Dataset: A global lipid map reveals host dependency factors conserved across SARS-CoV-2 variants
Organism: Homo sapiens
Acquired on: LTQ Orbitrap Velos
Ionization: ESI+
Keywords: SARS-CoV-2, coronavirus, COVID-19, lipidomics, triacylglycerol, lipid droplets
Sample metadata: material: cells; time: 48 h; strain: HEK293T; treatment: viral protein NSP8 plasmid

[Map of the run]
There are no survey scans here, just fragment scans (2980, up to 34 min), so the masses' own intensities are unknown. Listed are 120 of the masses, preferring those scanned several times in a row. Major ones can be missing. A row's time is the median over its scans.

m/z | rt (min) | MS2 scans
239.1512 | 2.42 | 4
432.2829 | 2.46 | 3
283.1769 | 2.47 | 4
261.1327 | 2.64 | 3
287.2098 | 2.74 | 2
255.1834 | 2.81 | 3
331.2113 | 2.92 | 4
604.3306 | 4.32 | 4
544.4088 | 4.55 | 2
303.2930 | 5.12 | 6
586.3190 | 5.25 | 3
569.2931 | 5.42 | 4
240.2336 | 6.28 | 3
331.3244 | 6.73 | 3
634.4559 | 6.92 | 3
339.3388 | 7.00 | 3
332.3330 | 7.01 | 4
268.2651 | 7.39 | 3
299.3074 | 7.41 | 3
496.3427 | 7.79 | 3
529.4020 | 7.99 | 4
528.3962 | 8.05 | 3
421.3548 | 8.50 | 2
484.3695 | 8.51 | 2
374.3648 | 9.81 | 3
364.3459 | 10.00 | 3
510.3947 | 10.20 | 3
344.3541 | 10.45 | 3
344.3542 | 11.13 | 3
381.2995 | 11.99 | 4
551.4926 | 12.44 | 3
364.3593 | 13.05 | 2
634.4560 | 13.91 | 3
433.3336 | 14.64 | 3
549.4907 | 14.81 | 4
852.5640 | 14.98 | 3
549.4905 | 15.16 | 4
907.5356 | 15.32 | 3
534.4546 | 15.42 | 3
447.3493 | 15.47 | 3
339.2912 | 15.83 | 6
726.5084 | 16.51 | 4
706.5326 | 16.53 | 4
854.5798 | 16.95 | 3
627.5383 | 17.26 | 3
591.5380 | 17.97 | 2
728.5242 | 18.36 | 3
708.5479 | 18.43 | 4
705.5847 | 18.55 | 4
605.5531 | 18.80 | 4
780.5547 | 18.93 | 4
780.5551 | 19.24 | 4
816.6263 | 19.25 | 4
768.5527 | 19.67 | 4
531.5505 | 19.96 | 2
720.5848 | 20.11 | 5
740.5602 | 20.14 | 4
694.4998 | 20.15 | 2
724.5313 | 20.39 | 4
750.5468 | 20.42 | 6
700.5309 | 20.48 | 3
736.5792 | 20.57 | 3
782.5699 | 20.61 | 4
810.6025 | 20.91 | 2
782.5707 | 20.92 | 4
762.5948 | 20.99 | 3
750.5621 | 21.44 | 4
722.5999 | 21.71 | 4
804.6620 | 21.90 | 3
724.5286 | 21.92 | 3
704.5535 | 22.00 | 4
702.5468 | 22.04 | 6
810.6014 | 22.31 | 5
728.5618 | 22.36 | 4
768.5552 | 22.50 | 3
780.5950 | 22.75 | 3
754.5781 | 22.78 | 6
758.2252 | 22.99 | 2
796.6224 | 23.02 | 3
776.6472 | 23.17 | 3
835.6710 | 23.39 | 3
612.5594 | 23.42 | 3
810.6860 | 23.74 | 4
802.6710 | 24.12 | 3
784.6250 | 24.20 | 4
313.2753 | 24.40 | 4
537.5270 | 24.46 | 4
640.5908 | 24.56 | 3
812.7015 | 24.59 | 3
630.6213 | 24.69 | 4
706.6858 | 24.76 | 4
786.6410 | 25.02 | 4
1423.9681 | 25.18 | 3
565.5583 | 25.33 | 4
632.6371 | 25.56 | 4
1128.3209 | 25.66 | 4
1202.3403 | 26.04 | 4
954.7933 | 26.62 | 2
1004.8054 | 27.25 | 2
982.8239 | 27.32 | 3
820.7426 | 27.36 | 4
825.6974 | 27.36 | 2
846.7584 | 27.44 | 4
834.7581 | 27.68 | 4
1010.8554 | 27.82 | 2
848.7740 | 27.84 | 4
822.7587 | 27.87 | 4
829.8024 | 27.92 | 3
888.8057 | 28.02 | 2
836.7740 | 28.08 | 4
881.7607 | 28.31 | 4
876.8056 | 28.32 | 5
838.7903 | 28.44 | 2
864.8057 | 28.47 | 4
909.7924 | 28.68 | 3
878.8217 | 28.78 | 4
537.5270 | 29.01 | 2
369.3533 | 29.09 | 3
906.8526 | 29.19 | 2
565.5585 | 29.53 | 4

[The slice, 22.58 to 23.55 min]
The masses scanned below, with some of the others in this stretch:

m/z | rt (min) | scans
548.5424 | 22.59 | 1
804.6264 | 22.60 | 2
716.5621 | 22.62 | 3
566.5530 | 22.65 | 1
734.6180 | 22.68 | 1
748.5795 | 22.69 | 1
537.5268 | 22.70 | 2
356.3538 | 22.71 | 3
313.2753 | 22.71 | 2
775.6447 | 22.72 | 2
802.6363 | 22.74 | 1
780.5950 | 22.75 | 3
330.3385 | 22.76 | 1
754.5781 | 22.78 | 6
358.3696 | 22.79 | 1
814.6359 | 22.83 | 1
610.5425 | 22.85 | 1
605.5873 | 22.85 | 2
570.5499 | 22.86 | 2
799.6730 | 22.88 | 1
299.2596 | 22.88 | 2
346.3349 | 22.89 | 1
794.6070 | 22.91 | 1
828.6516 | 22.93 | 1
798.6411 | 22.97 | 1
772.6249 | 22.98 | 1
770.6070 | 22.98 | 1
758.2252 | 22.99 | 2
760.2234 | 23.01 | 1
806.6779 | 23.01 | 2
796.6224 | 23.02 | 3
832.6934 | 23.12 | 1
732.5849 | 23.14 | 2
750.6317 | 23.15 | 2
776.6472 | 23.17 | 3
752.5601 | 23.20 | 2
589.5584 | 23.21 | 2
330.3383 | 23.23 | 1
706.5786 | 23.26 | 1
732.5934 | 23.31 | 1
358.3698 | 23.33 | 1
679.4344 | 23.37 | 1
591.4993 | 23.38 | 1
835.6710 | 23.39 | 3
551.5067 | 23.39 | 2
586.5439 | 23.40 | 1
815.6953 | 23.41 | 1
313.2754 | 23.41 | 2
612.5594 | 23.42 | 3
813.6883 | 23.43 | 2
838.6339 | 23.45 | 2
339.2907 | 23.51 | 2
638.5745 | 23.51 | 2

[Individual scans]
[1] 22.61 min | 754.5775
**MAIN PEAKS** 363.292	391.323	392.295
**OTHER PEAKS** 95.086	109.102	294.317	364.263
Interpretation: Composition C43H81NO7P+; not identified further. Confidence 1.00. Likely class: Glycerophospholipids.
Peaks:
- m/z 95.086 C7H11+
- m/z 294.317 C20H40N+
- m/z 363.292 C23H39O3+
- m/z 391.323 C25H43O3+
- m/z 392.295 C20H43NO4P+

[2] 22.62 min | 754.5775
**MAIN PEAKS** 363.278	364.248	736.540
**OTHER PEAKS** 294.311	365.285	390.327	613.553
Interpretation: Best ion formula, uncertain: C43H81NO7P+. This scan alone may not settle the call.

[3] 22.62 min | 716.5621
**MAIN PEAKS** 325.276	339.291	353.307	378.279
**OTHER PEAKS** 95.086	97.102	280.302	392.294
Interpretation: Ion C40H79NO7P+, likely [M+H]+ of C40H78NO7P; structure open. Confidence 0.99. Likely class: Glycerophospholipids.
Peaks:
- m/z 280.302 C19H38N+
- m/z 325.276 C20H37O3+
- m/z 339.291 C21H39O3+
- m/z 353.307 C22H41O3+
- m/z 378.279 C19H41NO4P+

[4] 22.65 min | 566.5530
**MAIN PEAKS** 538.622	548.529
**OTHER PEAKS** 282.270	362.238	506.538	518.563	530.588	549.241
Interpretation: Composition C36H72NO3+; not identified further. This scan alone may not settle the call. Much of the strong signal is not assigned to this ion.

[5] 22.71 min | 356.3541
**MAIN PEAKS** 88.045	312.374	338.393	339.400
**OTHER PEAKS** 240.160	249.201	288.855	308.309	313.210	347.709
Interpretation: Best ion formula, uncertain: C22H46NO2+. Much of the strong signal is not assigned to this ion.

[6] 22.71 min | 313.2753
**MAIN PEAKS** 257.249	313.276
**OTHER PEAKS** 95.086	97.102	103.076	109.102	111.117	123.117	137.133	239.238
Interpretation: Composition C19H37O3+; not identified further. Confidence 1.00. Likely class: Glycerolipids.
Peaks:
- m/z 95.086 C7H11+
- m/z 97.102 C7H13+
- m/z 103.076 C5H11O2+
- m/z 109.102 C8H13+
- m/z 111.117 C8H15+
- m/z 123.117 C9H15+
- m/z 137.133 C10H17+
- m/z 239.238 C16H31O+ loss of C3H6O2
- m/z 257.249 C16H33O2+ loss of C3H4O
- m/z 313.276 precursor

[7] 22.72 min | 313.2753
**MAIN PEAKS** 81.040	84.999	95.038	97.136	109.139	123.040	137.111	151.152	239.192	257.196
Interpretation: Composition C19H37O3+; not identified further. This scan alone may not settle the call. Much of the strong signal is not assigned to this ion.

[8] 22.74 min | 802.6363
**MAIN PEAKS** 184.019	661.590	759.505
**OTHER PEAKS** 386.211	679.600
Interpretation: Best ion formula, uncertain: C45H89NO8P+. This scan alone may not settle the call. Much of the strong signal is not assigned to this ion.

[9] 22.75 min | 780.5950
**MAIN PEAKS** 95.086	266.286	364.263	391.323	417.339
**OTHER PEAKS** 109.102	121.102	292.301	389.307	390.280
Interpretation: Composition C45H83NO7P+; not identified further. Confidence 0.98. Likely class: Glycerophospholipids.
Peaks:
- m/z 95.086 C7H11+
- m/z 109.102 C8H13+
- m/z 121.102 C9H13+
- m/z 266.286 C18H36N+
- m/z 292.301 C20H38N+
- m/z 364.263 C18H39NO4P+
- m/z 389.307 C25H41O3+
- m/z 390.280 C20H41NO4P+
- m/z 391.323 C25H43O3+
- m/z 417.339 C27H45O3+

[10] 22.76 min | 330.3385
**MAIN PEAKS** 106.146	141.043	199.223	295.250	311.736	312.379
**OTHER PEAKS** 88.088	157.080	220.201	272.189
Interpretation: Best ion formula, uncertain: C20H44NO2+. Much of the strong signal is not assigned to this ion.

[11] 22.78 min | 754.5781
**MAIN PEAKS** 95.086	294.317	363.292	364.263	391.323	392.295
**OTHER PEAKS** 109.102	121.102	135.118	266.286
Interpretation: Composition C43H81NO7P+; not identified further. Confidence 1.00. Likely class: Glycerophospholipids.
Peaks:
- m/z 95.086 C7H11+
- m/z 109.102 C8H13+
- m/z 121.102 C9H13+
- m/z 135.118 C10H15+
- m/z 266.286 C18H36N+
- m/z 294.317 C20H40N+
- m/z 363.292 C23H39O3+
- m/z 364.263 C18H39NO4P+
- m/z 391.323 C25H43O3+
- m/z 392.295 C20H43NO4P+

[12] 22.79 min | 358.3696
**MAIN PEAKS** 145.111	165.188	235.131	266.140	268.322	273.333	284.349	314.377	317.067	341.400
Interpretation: Best ion formula, uncertain: C22H48NO2+.

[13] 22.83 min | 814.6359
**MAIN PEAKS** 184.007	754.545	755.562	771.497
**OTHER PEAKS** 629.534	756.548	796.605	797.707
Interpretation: Composition C46H89NO8P+; not identified further. This scan alone may not settle the call.

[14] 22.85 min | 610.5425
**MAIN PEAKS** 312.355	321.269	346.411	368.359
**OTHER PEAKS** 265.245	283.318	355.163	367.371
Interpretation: Best ion formula, uncertain: C37H72NO5+. This scan alone may not settle the call.

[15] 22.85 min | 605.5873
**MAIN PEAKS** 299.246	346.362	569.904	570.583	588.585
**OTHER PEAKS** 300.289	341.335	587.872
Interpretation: Likely inorganic or metal-containing ion. Confidence 0.80.

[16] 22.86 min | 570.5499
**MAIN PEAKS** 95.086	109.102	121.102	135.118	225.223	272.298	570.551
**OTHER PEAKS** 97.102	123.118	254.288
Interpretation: Best ion formula, uncertain: C35H72NO4+. This scan alone may not settle the call. Confidence 0.74.
Peaks:
- m/z 95.086 C7H11+
- m/z 97.102 C7H13+
- m/z 109.102 C8H13+
- m/z 121.102 C9H13+
- m/z 123.118 C9H15+
- m/z 135.118 C10H15+
- m/z 225.223 C15H29O+
- m/z 570.551 precursor

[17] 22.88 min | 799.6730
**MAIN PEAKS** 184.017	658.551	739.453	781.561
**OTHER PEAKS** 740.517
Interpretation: Ion C46H92N2O6P+, likely [M+H]+ of C46H91N2O6P; structure open. This scan alone may not settle the call. Confidence 0.78.
Peaks:
- m/z 184.017 C7H7NO3P+

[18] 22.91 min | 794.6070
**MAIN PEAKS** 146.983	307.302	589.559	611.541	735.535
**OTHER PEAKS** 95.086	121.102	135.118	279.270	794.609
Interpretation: Tentatively the lipid PC O-36:2 (C44H86NO7P, [M+Na]+). Confidence 0.65.
Peaks:
- m/z 95.086 C7H11+
- m/z 121.102 C9H13+
- m/z 135.118 C10H15+
- m/z 146.983 C2H5NaO4P+
- m/z 279.270 C19H35O+
- m/z 307.302 C21H39O+
- m/z 589.559 C39H73O3+
- m/z 735.535 C41H77NaO7P+ loss of C3H9N
- m/z 794.609 precursor

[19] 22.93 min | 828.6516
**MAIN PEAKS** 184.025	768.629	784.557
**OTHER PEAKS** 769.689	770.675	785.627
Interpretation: Tentatively the lipid PE 42:2 (C47H90NO8P, [M+H]+). Confidence 0.52.
Peaks:
- m/z 184.025 C7H6NO5+
- m/z 768.629 C45H87NO6P+ loss of C2H4O2

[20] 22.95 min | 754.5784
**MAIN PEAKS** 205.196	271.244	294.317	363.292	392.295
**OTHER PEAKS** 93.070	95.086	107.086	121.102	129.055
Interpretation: Composition C43H81NO7P+; not identified further. Confidence 1.00. Likely class: Glycerophospholipids.
Peaks:
- m/z 93.070 C7H9+
- m/z 95.086 C7H11+
- m/z 107.086 C8H11+
- m/z 121.102 C9H13+
- m/z 129.055 C6H9O3+
- m/z 205.196 C15H25+
- m/z 271.244 C20H31+
- m/z 294.317 C20H40N+
- m/z 363.292 C23H39O3+
- m/z 392.295 C20H43NO4P+

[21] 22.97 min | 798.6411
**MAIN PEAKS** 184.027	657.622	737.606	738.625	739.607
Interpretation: Composition C46H89NO7P+; not identified further. This scan alone may not settle the call.

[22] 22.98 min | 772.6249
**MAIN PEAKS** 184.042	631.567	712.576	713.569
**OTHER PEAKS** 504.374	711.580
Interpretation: Elutes with scan 18, and the two masses fit one molecule, C44H86NO7P, as [M+Na]+ there and [M+H]+ here. That would make the ion C44H87NO7P+.

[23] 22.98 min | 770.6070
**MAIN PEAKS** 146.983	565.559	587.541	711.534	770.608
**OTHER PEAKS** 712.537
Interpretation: Ion C42H86NNaO7P+, likely [M+Na]+ of C42H86NO7P; structure open. Confidence 0.87. Likely class: Glycerophospholipids.
Peaks:
- m/z 146.983 C2H5NaO4P+
- m/z 565.559 C37H73O3+
- m/z 587.541 C37H72NaO3+
- m/z 711.534 C39H77NaO7P+ loss of C3H9N
- m/z 770.608 precursor

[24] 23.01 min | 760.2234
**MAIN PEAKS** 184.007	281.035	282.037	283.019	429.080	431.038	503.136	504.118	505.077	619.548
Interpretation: Likely siloxane background ion. This scan alone may not settle the call. Confidence 0.93.

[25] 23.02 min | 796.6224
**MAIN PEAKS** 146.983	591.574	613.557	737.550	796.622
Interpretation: Best ion formula, uncertain: C44H88NNaO7P+. Confidence 0.80. Likely class: Glycerophospholipids.
Peaks:
- m/z 146.983 C2H5NaO4P+
- m/z 591.574 C39H75O3+
- m/z 737.550 C41H79NaO7P+ loss of C3H9N
- m/z 796.622 precursor

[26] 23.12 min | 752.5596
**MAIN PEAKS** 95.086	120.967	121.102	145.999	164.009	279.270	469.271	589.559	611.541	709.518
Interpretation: Best ion formula, uncertain: C41H80NNaO7P+. Confidence 0.86. Likely class: Glycerophospholipids. This scan alone may not settle the call.
Peaks:
- m/z 95.086 C7H11+
- m/z 121.102 C9H13+
- m/z 145.999 C2H6NNaO3P+
- m/z 164.009 C2H8NNaO4P+
- m/z 279.270 C19H35O+
- m/z 469.271 C23H43NaO6P+
- m/z 589.559 C39H73O3+
- m/z 611.541 C39H72NaO3+
- m/z 709.518 C39H75NaO7P+ loss of C2H5N

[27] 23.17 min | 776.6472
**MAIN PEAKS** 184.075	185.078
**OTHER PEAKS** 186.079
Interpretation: Probably PC O-36:1, C44H88NO7P, as [M+H]+. What was isolated is the M+2 isotope of that ion. Confidence 0.80.

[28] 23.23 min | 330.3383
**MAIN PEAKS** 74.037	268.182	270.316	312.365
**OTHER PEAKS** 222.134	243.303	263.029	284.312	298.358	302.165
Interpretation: Best ion formula, uncertain: C20H44NO2+. Much of the strong signal is not assigned to this ion.

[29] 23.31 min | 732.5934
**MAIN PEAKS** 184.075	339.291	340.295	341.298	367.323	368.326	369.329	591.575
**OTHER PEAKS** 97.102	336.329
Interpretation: Best ion formula, uncertain: C41H83NO7P+. Confidence 0.81. Likely class: Glycerophospholipids.
Peaks:
- m/z 97.102 C7H13+
- m/z 184.075 C5H15NO4P+
- m/z 336.329 C22H42NO+
- m/z 339.291 C21H39O3+
- m/z 367.323 C23H43O3+
- m/z 591.575 C39H75O3+

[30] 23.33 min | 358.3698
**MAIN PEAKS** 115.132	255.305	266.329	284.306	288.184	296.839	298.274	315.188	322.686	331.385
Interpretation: Composition C22H48NO2+; not identified further.

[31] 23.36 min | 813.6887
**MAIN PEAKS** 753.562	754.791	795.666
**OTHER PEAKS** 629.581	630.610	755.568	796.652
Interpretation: Composition C47H94N2O6P+; not identified further. This scan alone may not settle the call. Much of the strong signal is not assigned to this ion.

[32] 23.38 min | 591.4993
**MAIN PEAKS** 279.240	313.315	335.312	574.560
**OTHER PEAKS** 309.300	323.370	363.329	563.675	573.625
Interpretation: Best ion formula, uncertain: C35H68NaO5+. This ion alone may not settle the call.

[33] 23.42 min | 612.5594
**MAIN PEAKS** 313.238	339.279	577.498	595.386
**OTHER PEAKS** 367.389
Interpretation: Best ion formula, uncertain: C37H74NO5+.

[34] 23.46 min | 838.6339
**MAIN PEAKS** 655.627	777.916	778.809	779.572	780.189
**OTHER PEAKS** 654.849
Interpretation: Best ion formula, uncertain: C46H90NNaO8P+. Much of the strong signal is not assigned to this ion.

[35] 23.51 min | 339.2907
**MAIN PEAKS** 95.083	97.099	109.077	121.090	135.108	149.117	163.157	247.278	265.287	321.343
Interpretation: Composition C21H39O3+; not identified further. This scan alone may not settle the call. Much of the strong signal is not assigned to this ion.

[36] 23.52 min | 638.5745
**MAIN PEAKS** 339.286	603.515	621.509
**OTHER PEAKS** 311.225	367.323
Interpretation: Best ion formula, uncertain: C39H76NO5+. Much of the strong signal is not assigned to this ion.

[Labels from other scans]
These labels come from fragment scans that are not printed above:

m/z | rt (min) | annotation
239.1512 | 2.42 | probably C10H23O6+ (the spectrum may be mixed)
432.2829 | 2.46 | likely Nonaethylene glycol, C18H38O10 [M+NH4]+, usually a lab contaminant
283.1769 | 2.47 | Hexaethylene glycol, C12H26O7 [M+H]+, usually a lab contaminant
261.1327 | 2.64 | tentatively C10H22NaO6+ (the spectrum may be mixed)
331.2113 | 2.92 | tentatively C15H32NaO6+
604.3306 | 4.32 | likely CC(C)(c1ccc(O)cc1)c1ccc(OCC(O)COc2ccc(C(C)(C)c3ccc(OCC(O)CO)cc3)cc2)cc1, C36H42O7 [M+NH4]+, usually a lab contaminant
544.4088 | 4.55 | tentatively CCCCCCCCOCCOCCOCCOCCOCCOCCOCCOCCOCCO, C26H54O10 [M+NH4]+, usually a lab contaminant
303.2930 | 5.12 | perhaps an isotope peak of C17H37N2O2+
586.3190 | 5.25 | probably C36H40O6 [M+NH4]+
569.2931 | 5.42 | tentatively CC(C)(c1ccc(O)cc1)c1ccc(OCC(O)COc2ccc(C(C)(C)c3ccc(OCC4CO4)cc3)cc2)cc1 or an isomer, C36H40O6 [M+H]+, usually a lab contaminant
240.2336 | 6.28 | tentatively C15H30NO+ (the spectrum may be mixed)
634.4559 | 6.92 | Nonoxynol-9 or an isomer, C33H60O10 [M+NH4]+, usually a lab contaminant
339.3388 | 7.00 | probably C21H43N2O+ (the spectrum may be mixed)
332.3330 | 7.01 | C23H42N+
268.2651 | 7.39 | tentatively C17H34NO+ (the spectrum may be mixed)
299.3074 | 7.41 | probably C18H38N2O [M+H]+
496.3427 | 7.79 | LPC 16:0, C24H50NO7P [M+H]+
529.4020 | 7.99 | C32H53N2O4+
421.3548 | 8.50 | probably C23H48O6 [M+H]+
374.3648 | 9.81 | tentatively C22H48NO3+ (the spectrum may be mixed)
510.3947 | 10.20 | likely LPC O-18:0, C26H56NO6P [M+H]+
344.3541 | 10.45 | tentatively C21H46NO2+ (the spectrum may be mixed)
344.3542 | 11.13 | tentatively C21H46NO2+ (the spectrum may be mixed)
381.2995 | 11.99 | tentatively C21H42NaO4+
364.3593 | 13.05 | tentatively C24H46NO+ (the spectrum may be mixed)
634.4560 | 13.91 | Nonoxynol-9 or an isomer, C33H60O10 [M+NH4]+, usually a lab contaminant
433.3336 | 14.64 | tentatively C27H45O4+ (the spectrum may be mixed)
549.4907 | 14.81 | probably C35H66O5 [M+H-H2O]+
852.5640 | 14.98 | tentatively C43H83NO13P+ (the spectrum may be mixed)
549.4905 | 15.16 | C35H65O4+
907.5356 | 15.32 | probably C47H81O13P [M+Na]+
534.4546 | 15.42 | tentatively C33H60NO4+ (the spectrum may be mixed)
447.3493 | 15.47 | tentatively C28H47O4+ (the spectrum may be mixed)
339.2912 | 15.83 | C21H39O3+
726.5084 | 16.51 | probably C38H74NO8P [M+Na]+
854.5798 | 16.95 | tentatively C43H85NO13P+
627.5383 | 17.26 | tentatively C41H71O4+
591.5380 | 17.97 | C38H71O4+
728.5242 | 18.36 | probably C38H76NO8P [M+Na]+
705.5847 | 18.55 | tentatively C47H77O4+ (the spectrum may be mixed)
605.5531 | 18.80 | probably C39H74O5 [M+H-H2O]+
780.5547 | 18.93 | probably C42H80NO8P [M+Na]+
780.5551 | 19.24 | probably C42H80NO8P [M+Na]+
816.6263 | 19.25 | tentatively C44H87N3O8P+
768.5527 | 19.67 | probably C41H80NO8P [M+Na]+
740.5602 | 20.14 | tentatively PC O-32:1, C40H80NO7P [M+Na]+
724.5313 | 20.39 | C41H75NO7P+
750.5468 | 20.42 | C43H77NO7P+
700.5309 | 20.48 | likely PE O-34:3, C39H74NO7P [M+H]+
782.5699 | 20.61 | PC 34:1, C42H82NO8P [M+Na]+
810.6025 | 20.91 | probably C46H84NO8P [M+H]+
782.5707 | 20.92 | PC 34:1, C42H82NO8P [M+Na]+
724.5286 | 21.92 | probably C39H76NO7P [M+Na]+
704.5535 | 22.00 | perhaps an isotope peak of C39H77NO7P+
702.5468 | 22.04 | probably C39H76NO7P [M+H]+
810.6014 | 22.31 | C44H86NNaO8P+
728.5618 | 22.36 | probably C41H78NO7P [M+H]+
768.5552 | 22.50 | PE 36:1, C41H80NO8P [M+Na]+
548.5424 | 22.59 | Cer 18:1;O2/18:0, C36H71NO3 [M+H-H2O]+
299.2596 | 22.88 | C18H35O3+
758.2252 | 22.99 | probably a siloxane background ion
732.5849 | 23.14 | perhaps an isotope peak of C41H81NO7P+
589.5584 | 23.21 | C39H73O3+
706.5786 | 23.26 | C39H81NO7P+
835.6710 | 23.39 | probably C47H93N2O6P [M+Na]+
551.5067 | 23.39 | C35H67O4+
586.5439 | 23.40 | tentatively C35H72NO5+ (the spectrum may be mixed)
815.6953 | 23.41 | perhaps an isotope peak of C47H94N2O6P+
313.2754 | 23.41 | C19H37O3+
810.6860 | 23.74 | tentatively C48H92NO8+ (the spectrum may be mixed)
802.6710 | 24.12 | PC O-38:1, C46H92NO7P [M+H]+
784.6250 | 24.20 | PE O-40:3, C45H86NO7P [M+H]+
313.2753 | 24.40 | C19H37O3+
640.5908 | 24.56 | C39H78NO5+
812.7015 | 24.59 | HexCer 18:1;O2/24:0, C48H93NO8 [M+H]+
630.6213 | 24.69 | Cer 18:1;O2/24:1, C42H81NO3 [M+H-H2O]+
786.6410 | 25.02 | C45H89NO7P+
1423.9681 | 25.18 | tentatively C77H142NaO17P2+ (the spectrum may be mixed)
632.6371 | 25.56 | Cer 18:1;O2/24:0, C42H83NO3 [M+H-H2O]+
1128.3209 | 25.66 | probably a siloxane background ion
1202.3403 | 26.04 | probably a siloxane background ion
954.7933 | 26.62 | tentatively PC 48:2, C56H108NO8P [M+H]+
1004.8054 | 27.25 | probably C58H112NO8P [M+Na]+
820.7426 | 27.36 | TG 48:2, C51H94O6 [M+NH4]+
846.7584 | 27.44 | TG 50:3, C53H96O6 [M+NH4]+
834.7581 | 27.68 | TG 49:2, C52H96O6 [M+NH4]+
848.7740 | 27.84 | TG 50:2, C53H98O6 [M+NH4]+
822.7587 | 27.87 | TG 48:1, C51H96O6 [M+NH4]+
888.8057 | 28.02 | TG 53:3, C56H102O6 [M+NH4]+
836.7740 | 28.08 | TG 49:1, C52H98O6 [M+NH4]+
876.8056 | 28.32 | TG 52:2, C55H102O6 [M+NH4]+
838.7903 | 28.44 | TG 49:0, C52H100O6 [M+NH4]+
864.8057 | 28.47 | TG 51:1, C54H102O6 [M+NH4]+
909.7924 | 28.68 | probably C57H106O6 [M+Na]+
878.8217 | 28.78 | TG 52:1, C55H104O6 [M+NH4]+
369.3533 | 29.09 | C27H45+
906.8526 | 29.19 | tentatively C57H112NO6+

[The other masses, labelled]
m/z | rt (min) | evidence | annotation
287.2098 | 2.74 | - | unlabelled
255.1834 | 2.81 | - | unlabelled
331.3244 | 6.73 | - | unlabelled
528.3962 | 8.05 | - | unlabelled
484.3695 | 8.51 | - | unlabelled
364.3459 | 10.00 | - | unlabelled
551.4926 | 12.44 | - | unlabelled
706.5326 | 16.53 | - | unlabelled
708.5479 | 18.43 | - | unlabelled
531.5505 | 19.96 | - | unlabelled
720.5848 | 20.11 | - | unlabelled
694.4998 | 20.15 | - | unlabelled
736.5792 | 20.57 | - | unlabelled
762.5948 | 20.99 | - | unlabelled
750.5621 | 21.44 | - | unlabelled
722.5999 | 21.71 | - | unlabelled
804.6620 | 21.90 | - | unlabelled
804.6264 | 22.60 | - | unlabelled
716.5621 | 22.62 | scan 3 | probably C40H78NO7P [M+H]+
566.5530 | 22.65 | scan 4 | probably C36H72NO3+ (the spectrum may be mixed)
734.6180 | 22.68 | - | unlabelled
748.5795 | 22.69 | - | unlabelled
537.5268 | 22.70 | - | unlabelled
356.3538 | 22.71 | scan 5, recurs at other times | tentatively C22H46NO2+ (the spectrum may be mixed) (perhaps background, or a peak's tail)
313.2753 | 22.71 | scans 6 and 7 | C19H37O3+
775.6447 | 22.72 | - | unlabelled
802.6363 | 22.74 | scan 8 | tentatively C45H89NO8P+ (the spectrum may be mixed)
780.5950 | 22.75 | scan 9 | C45H83NO7P+
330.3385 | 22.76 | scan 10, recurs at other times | tentatively C20H44NO2+ (the spectrum may be mixed) (perhaps background, or a peak's tail)
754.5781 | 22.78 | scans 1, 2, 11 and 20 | C43H81NO7P+
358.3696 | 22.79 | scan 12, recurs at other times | tentatively C22H48NO2+ (perhaps background, or a peak's tail)
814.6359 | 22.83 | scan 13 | probably C46H89NO8P+
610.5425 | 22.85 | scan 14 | tentatively C37H72NO5+
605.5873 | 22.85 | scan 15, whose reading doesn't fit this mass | unlabelled
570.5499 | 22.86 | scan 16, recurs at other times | tentatively C35H72NO4+ (perhaps background, or a peak's tail)
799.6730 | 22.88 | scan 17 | probably C46H91N2O6P [M+H]+
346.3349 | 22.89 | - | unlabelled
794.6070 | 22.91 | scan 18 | tentatively PC O-36:2, C44H86NO7P [M+Na]+
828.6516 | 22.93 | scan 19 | tentatively PE 42:2, C47H90NO8P [M+H]+
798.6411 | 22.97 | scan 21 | probably C46H89NO7P+
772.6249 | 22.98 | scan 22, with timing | probably [M+H]+ of the molecule that gives 794.6070 (tentatively PC O-36:2)
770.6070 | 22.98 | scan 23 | probably C42H86NO7P [M+Na]+
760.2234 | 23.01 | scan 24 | probably a siloxane background ion
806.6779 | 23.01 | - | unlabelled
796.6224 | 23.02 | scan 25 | tentatively C44H88NNaO7P+
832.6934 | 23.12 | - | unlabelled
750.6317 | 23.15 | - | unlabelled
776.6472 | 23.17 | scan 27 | perhaps an isotope peak of C44H89NO7P+
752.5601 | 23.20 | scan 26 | tentatively C41H80NNaO7P+
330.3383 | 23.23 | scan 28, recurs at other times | tentatively C20H44NO2+ (the spectrum may be mixed) (perhaps background, or a peak's tail)
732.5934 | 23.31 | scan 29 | tentatively C41H83NO7P+
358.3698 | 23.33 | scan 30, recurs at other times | probably C22H48NO2+ (perhaps background, or a peak's tail)
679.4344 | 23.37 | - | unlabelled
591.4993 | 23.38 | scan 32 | tentatively C35H68NaO5+
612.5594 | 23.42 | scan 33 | tentatively C37H74NO5+
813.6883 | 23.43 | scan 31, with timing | probably [M+H]+ of the molecule that gives 835.6710 (C47H93N2O6P)
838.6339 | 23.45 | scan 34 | tentatively C46H90NNaO8P+ (the spectrum may be mixed)
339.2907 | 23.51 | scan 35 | probably C21H39O3+ (the spectrum may be mixed)
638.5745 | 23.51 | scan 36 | tentatively C39H76NO5+ (the spectrum may be mixed)
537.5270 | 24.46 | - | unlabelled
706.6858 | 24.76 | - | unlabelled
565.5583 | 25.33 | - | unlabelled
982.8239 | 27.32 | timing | probably [M+H]+ of the molecule that gives 1004.8054 (C58H112NO8P)
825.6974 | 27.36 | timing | probably [M+Na]+ of the molecule that gives 820.7426 (TG 48:2)
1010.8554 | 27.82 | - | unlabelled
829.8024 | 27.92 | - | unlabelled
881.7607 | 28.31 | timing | probably [M+Na]+ of the molecule that gives 876.8056 (TG 52:2)
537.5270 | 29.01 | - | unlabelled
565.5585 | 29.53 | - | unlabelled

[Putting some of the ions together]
- At 22.91 min, 2 masses probably come from one molecule, tentatively PC O-36:2 (C44H86NO7P): 794.6070 [M+Na]+ and 772.6249 [M+H]+.
- At 23.39 min, 2 masses probably come from one molecule, C47H93N2O6P: 835.6710 [M+Na]+ and 813.6883 [M+H]+.
- At 27.25 min, 2 masses probably come from one molecule, C58H112NO8P: 1004.8054 [M+Na]+ and 982.8239 [M+H]+.
- At 27.36 min, 2 masses probably come from one molecule, TG 48:2 (C51H94O6): 820.7426 [M+NH4]+ and 825.6974 [M+Na]+.
- At 28.32 min, 2 masses probably come from one molecule, TG 52:2 (C55H102O6): 876.8056 [M+NH4]+ and 881.7607 [M+Na]+.